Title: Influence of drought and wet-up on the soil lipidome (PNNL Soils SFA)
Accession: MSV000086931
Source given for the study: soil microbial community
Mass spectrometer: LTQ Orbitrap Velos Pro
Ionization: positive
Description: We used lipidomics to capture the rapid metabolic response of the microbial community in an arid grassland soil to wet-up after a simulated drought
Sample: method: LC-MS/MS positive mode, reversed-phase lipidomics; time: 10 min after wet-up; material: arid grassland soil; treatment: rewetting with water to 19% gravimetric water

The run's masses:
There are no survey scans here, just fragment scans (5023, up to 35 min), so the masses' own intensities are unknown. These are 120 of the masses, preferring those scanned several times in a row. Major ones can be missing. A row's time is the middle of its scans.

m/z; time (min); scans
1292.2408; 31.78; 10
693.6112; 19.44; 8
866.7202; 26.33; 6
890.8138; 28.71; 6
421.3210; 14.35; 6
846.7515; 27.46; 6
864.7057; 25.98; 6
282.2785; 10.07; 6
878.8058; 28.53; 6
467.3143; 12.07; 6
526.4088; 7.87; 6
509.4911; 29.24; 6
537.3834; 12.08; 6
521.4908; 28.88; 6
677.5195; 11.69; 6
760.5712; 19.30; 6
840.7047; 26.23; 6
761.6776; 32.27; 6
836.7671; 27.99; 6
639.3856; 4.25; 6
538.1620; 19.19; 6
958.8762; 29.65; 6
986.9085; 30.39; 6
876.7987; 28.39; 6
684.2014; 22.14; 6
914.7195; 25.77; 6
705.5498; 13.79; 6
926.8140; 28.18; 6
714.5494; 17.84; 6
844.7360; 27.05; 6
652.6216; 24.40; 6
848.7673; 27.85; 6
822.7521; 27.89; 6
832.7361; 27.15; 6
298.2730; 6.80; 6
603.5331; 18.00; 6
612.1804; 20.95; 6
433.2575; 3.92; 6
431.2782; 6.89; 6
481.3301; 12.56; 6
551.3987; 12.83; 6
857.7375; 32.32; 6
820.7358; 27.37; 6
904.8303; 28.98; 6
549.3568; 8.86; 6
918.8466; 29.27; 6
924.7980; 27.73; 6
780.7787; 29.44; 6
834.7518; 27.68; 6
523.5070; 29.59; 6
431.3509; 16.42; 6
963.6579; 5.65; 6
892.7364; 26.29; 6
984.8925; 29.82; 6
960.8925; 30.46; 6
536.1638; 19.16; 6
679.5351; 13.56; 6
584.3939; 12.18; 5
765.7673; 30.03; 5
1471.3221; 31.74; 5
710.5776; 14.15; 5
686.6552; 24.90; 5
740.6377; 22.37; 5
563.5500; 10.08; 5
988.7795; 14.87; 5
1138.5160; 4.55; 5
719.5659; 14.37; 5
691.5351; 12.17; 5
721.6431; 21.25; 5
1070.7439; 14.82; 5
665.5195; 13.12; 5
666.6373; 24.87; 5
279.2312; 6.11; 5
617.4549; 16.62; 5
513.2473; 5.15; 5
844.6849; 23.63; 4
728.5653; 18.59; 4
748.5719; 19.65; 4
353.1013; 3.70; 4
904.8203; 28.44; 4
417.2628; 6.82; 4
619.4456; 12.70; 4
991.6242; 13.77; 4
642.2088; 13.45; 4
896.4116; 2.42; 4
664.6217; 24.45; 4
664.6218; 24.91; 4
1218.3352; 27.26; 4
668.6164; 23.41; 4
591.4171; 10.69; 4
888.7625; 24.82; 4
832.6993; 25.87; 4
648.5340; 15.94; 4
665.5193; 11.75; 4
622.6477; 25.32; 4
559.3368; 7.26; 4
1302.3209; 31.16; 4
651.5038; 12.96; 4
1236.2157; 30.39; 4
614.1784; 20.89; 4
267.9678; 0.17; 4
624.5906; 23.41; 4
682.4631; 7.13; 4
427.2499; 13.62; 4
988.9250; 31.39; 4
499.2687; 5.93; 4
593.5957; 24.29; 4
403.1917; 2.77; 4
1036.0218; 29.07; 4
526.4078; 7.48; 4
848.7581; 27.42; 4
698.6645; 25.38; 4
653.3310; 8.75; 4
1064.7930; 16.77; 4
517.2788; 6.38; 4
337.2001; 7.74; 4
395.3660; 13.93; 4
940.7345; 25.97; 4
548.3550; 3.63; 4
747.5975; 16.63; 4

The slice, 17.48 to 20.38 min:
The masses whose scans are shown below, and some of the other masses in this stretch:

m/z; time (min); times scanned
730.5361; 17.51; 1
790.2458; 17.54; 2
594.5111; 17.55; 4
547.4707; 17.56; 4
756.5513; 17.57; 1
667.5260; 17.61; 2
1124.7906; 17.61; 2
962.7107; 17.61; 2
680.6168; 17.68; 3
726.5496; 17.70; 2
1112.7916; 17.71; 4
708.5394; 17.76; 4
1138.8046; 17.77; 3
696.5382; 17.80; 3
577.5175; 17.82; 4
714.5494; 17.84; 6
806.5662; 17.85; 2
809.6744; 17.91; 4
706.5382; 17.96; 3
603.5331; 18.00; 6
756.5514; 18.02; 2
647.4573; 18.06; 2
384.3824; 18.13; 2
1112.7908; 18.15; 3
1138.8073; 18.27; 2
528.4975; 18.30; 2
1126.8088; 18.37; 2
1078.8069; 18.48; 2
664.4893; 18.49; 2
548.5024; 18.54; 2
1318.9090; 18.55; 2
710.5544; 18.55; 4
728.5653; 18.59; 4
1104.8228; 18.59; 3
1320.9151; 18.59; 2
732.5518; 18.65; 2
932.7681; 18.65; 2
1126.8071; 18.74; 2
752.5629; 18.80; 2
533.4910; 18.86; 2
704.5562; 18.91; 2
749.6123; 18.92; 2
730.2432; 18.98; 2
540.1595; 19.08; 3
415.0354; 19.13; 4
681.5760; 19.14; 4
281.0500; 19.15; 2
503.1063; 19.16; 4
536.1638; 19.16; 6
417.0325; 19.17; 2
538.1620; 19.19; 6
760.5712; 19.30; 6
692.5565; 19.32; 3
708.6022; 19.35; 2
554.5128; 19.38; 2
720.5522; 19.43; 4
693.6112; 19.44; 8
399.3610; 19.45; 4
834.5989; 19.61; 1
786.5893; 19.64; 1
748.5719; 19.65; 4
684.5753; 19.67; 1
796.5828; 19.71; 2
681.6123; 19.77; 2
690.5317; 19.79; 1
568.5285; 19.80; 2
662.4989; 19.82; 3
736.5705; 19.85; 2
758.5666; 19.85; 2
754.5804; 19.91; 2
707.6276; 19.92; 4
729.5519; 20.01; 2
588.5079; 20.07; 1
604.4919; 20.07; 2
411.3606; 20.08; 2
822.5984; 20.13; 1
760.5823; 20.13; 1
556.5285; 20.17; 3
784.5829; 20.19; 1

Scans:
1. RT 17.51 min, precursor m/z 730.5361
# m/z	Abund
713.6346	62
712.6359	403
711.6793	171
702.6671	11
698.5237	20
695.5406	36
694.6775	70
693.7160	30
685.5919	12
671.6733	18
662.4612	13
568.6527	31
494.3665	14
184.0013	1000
Ion formula probably C40H77NO8P+. A better scan would help confirm this.

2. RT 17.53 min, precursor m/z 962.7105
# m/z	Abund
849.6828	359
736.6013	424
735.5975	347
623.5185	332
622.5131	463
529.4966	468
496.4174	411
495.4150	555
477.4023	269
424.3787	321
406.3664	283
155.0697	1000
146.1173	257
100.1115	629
Small ions: 155.0697 C8H11O3+, 146.1173 C7H16NO2+, 100.1115 C6H14N+.

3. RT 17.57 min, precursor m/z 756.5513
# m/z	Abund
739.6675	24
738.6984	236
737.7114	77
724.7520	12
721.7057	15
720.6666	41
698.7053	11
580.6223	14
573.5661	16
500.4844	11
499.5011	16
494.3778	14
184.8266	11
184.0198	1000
The ion is C42H79NO8P+. A better scan would help confirm this.

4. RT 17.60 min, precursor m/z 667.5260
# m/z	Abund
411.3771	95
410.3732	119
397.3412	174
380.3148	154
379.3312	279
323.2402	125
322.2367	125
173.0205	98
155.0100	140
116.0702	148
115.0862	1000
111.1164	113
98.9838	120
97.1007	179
Ion formula probably C36H76O8P+.

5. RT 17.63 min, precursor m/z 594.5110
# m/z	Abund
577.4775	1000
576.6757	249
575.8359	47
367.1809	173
Likely inorganic or metal-containing ion. A better scan would help confirm this. Estimated probability 0.78.

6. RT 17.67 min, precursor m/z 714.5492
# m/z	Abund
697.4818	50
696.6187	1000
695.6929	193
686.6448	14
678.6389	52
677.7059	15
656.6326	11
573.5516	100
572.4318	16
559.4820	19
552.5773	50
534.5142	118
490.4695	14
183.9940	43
Ion formula probably C40H76NO9+. A better scan would help confirm this. Some main peaks are unassigned, so the spectrum may be mixed.

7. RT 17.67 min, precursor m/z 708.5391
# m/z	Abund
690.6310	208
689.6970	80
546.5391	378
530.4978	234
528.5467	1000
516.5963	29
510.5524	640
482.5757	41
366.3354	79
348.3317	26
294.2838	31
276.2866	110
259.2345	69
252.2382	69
The ion is C41H74NO8+. A better scan would help confirm this.

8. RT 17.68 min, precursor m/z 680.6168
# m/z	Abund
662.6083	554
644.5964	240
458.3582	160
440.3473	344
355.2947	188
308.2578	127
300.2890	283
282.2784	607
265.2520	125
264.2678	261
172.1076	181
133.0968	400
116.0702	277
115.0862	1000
The ion is C42H82NO5+. Estimated probability 0.95.
Peaks: 662.6083 = C42H80NO4+ | 644.5964 = C42H78NO3+ | 308.2578 = C19H34NO2+ | 300.2890 = C18H38NO2+ | 282.2784 = C18H36NO+ | 265.2520 = C18H33O+ | 264.2678 = C18H34N+ | 116.0702 = C5H10NO2+

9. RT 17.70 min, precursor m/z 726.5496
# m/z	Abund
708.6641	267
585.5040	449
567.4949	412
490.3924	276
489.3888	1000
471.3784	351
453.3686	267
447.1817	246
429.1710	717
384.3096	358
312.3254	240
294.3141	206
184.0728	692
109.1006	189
Small ions: 109.1006 C8H13+.

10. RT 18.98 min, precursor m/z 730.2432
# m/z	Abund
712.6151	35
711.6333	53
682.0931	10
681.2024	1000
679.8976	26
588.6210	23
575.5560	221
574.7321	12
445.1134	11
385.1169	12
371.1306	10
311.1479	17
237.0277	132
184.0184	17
Tentative formulas, best first: C34H40N3O15+, score 0.10.

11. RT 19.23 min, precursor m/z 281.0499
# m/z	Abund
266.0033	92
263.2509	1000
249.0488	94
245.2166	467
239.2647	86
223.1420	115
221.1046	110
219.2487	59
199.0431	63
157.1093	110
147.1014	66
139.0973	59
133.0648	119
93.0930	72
Unassigned.

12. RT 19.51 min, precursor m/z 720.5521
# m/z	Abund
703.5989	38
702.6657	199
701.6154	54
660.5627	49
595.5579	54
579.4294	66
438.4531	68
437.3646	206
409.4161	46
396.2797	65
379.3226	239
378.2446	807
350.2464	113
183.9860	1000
The ion is C39H79NO8P+. A better scan would help confirm this.

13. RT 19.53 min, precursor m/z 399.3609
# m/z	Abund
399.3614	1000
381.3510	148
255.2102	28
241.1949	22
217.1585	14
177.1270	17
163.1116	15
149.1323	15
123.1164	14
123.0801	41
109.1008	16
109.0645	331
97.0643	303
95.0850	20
Tentatively campest-4-en-3-one, CC(C)C(C)CCC(C)C1CCC2C3CCC4=CC(=O)CCC4(C)C3CCC12C (C28H46O, [M+H]+). Estimated probability 0.68. Class: Steroids and steroid derivatives.
Peaks: 399.3614 = C28H47O+ precursor | 381.3510 = C28H45+ | 255.2102 = C19H27+ | 241.1949 = C18H25+ | 217.1585 = C15H21O+ | 177.1270 = C12H17O+ | 163.1116 = C11H15O+ | 149.1323 = C11H17+ | 123.1164 = C9H15+ | 123.0801 = C8H11O+ | 109.1008 = C8H13+ | 109.0645 = C7H9O+ | 97.0643 = C6H9O+ | 95.0850 = C7H11+
Possible structures for C28H46O [M+H]+ (probability): campest-4-en-3-one, CC(C)C(C)CCC(C)C1CCC2C3CCC4=CC(=O)CCC4(C)C3CCC12C (68%) | CCC(C)CCCC(C)C1CCC2C3CCC4=CC(=O)CCC4(C)C3CCC12C (3%) | something else (29%)

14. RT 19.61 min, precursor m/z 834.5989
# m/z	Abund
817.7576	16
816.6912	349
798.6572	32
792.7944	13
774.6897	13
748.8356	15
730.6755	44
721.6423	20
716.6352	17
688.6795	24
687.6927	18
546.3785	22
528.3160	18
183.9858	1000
Ion formula probably C48H85NO8P+. A better scan would help confirm this. Some main peaks are unassigned, so the spectrum may be mixed.

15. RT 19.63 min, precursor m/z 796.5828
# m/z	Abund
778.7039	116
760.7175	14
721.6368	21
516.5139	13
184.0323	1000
Ion formula probably C45H83NO8P+.

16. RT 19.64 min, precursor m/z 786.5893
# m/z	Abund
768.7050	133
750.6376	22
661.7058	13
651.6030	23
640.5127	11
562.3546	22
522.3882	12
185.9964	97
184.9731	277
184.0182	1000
Ion formula probably C44H83NO8P+. The selected precursor is its M+2 isotope peak.

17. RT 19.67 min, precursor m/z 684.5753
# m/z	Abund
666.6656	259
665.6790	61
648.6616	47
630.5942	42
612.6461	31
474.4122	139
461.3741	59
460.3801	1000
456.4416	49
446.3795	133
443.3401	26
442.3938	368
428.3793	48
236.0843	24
The ion is C40H78NO7+. A better scan would help confirm this.

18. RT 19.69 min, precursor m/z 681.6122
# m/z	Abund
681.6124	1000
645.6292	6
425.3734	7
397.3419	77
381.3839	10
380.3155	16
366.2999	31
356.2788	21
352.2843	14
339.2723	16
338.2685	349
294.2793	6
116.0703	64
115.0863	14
Ion formula probably C41H81N2O5+. Estimated probability 0.53.
Peaks: 681.6124 = C41H81N2O5+ precursor | 397.3419 = C23H45N2O3+ | 380.3155 = C23H42NO3+ | 366.2999 = C22H40NO3+ | 356.2788 = C20H38NO4+ | 338.2685 = C20H36NO3+ | 116.0703 = C5H10NO2+
Possible structures for C41H80N2O5 [M+H]+ (probability): CCCCCCCCCCCCCCCCCC(=O)OC(CCCCCCCCC)CCCCCCCC(=O)NC(CCCN)C(=O)O (24%) | CCCCCCCCCCCCCCCCCC(=O)OC(CCCCCCCCCCCCCCC)CC(=O)NC(CCCN)C(=O)O (11%) | 5-amino-2-(9-hexadecanoyloxyicosanoylamino)pentanoic acid, CCCCCCCCCCCCCCCC(=O)OC(CCCCCCCCCCC)CCCCCCCC(=O)NC(CCCN)C(=O)O (6%) | something else (59%)

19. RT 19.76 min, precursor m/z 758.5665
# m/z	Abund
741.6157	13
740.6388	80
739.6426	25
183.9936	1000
Likely the lipid PC 34:2 (C42H80NO8P, [M+H]+). Estimated probability 0.84.

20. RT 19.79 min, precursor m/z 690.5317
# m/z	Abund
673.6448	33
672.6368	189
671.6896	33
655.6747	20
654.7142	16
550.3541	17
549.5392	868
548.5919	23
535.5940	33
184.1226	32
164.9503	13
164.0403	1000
Likely inorganic or metal-containing ion. Estimated probability 0.65.

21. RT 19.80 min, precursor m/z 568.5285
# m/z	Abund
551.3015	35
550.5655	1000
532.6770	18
Ion formula probably C35H70NO4+. Some main peaks are unassigned, so the spectrum may be mixed.

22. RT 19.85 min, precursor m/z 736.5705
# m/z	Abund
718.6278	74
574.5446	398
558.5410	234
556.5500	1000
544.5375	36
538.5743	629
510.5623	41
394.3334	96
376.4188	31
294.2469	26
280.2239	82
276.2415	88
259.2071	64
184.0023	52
The ion is C43H78NO8+. A better scan would help confirm this.

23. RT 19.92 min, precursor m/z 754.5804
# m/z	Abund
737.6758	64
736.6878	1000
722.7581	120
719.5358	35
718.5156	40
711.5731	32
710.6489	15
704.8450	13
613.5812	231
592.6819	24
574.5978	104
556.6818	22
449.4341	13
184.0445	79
Ion formula probably C43H80NO9+. Another ion of the same compound would help confirm this. Some main peaks are unassigned, so the spectrum may be mixed.

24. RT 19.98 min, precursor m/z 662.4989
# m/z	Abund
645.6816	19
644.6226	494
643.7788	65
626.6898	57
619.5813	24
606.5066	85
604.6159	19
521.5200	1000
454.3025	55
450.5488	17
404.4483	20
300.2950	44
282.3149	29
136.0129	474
Likely inorganic or metal-containing ion. A better scan would help confirm this. Estimated probability 0.78.

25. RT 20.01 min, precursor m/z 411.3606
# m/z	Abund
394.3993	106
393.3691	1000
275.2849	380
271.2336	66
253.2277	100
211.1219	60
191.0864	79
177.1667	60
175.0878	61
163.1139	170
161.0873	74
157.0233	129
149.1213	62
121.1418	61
Ion formula probably C29H47O+. A better scan would help confirm this. Some main peaks are unassigned, so the spectrum may be mixed.

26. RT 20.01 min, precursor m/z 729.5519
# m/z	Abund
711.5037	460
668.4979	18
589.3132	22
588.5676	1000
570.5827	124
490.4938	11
A weak lead: PE-Cer 38:3;O3, C40H77N2O7P, [M+H]+. A better scan would help confirm this. Estimated probability 0.55.
Peaks: 588.5676 = C39H74NO2+

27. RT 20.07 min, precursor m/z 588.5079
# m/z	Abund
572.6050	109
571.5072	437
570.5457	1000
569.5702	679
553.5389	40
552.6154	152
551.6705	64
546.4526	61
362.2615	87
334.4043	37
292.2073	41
Likely inorganic or metal-containing ion. A better scan would help confirm this. Estimated probability 0.78.

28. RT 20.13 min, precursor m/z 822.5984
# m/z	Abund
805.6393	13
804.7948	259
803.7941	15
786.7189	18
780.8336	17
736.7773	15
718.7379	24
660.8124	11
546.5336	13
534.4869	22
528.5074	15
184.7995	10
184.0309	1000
Ion formula probably C47H85NO8P+.

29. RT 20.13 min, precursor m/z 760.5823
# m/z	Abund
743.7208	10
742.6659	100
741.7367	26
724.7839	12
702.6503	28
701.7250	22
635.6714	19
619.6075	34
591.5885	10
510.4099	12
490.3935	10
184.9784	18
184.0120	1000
Ion formula probably C42H83NO8P+. Estimated probability 0.55.

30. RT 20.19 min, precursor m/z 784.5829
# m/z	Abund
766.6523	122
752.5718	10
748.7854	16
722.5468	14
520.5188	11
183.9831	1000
Ion formula probably C44H83NO8P+. Some main peaks are unassigned, so the spectrum may be mixed.

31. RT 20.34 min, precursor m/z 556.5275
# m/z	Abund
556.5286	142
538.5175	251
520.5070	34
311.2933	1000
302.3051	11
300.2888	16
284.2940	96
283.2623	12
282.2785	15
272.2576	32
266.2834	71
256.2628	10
Ion C34H70NO4+, likely [M+H]+ of C34H69NO4; structure open. Estimated probability 0.74. Class: Sphingolipids.
Peaks: 556.5286 = C34H70NO4+ precursor | 538.5175 = C34H68NO3+ | 311.2933 = C20H39O2+ | 284.2940 = C18H38NO+ | 266.2834 = C18H36N+

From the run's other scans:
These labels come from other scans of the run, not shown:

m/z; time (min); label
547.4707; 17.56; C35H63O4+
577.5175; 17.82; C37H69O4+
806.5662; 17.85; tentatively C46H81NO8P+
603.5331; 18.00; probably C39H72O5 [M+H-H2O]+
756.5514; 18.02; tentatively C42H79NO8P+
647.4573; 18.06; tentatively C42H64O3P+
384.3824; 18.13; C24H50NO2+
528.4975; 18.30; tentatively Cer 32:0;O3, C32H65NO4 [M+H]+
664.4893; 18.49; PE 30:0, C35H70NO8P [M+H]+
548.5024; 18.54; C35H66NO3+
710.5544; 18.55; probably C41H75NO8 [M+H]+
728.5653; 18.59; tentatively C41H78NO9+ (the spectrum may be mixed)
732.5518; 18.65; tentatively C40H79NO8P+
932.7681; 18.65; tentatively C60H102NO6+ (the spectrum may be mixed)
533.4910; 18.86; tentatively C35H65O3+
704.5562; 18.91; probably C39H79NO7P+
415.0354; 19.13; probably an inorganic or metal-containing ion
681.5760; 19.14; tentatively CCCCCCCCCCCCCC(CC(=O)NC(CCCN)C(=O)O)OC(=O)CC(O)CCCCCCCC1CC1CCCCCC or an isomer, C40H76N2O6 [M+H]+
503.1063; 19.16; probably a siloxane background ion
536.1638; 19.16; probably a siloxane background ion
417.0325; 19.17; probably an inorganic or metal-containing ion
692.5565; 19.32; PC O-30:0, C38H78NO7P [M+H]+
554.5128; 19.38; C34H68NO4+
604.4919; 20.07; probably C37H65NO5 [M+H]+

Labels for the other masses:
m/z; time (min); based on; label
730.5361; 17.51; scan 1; tentatively C40H77NO8P+
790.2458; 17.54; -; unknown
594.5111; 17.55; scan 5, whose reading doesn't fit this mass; unknown
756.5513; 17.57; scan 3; probably C42H79NO8P+
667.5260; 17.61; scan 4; tentatively C36H76O8P+
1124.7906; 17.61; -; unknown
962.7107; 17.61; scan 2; unknown
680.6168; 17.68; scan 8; C42H82NO5+
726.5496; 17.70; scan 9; unknown
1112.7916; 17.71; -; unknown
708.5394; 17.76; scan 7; probably C41H74NO8+
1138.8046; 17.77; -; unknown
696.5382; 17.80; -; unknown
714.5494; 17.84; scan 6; tentatively C40H76NO9+ (the spectrum may be mixed)
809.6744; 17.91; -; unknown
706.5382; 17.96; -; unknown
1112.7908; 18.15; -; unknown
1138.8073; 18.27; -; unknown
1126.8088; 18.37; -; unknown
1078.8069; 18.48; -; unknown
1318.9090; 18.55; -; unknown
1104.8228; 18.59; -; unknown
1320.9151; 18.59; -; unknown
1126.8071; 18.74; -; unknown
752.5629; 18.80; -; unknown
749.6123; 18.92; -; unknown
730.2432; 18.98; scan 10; unknown
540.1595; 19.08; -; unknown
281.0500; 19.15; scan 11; unknown
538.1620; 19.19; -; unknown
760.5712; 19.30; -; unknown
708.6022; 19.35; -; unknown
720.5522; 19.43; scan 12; probably C39H79NO8P+
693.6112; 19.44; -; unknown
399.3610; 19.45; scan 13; tentatively campest-4-en-3-one, C28H46O [M+H]+
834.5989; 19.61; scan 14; tentatively C48H85NO8P+ (the spectrum may be mixed)
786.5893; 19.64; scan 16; perhaps an isotope peak of C44H83NO8P+
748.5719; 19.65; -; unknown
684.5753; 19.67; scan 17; probably C40H78NO7+
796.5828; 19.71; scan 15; tentatively C45H83NO8P+
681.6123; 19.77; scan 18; tentatively C41H81N2O5+
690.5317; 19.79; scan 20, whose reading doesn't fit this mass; unknown
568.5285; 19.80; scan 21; tentatively C35H70NO4+ (the spectrum may be mixed)
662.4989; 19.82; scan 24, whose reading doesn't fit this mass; unknown
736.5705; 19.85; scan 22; probably C43H78NO8+
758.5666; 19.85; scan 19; likely PC 34:2, C42H80NO8P [M+H]+
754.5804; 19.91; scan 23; tentatively C43H80NO9+ (the spectrum may be mixed)
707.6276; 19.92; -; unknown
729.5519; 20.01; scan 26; tentatively PE-Cer 38:3;O3, C40H77N2O7P [M+H]+
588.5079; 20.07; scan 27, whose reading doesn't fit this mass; unknown
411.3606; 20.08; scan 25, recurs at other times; tentatively C29H47O+ (the spectrum may be mixed) (perhaps background, or a peak's tail)
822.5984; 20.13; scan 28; tentatively C47H85NO8P+
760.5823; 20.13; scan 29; tentatively C42H83NO8P+
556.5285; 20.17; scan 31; probably C34H69NO4 [M+H]+
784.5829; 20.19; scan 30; tentatively C44H83NO8P+ (the spectrum may be mixed)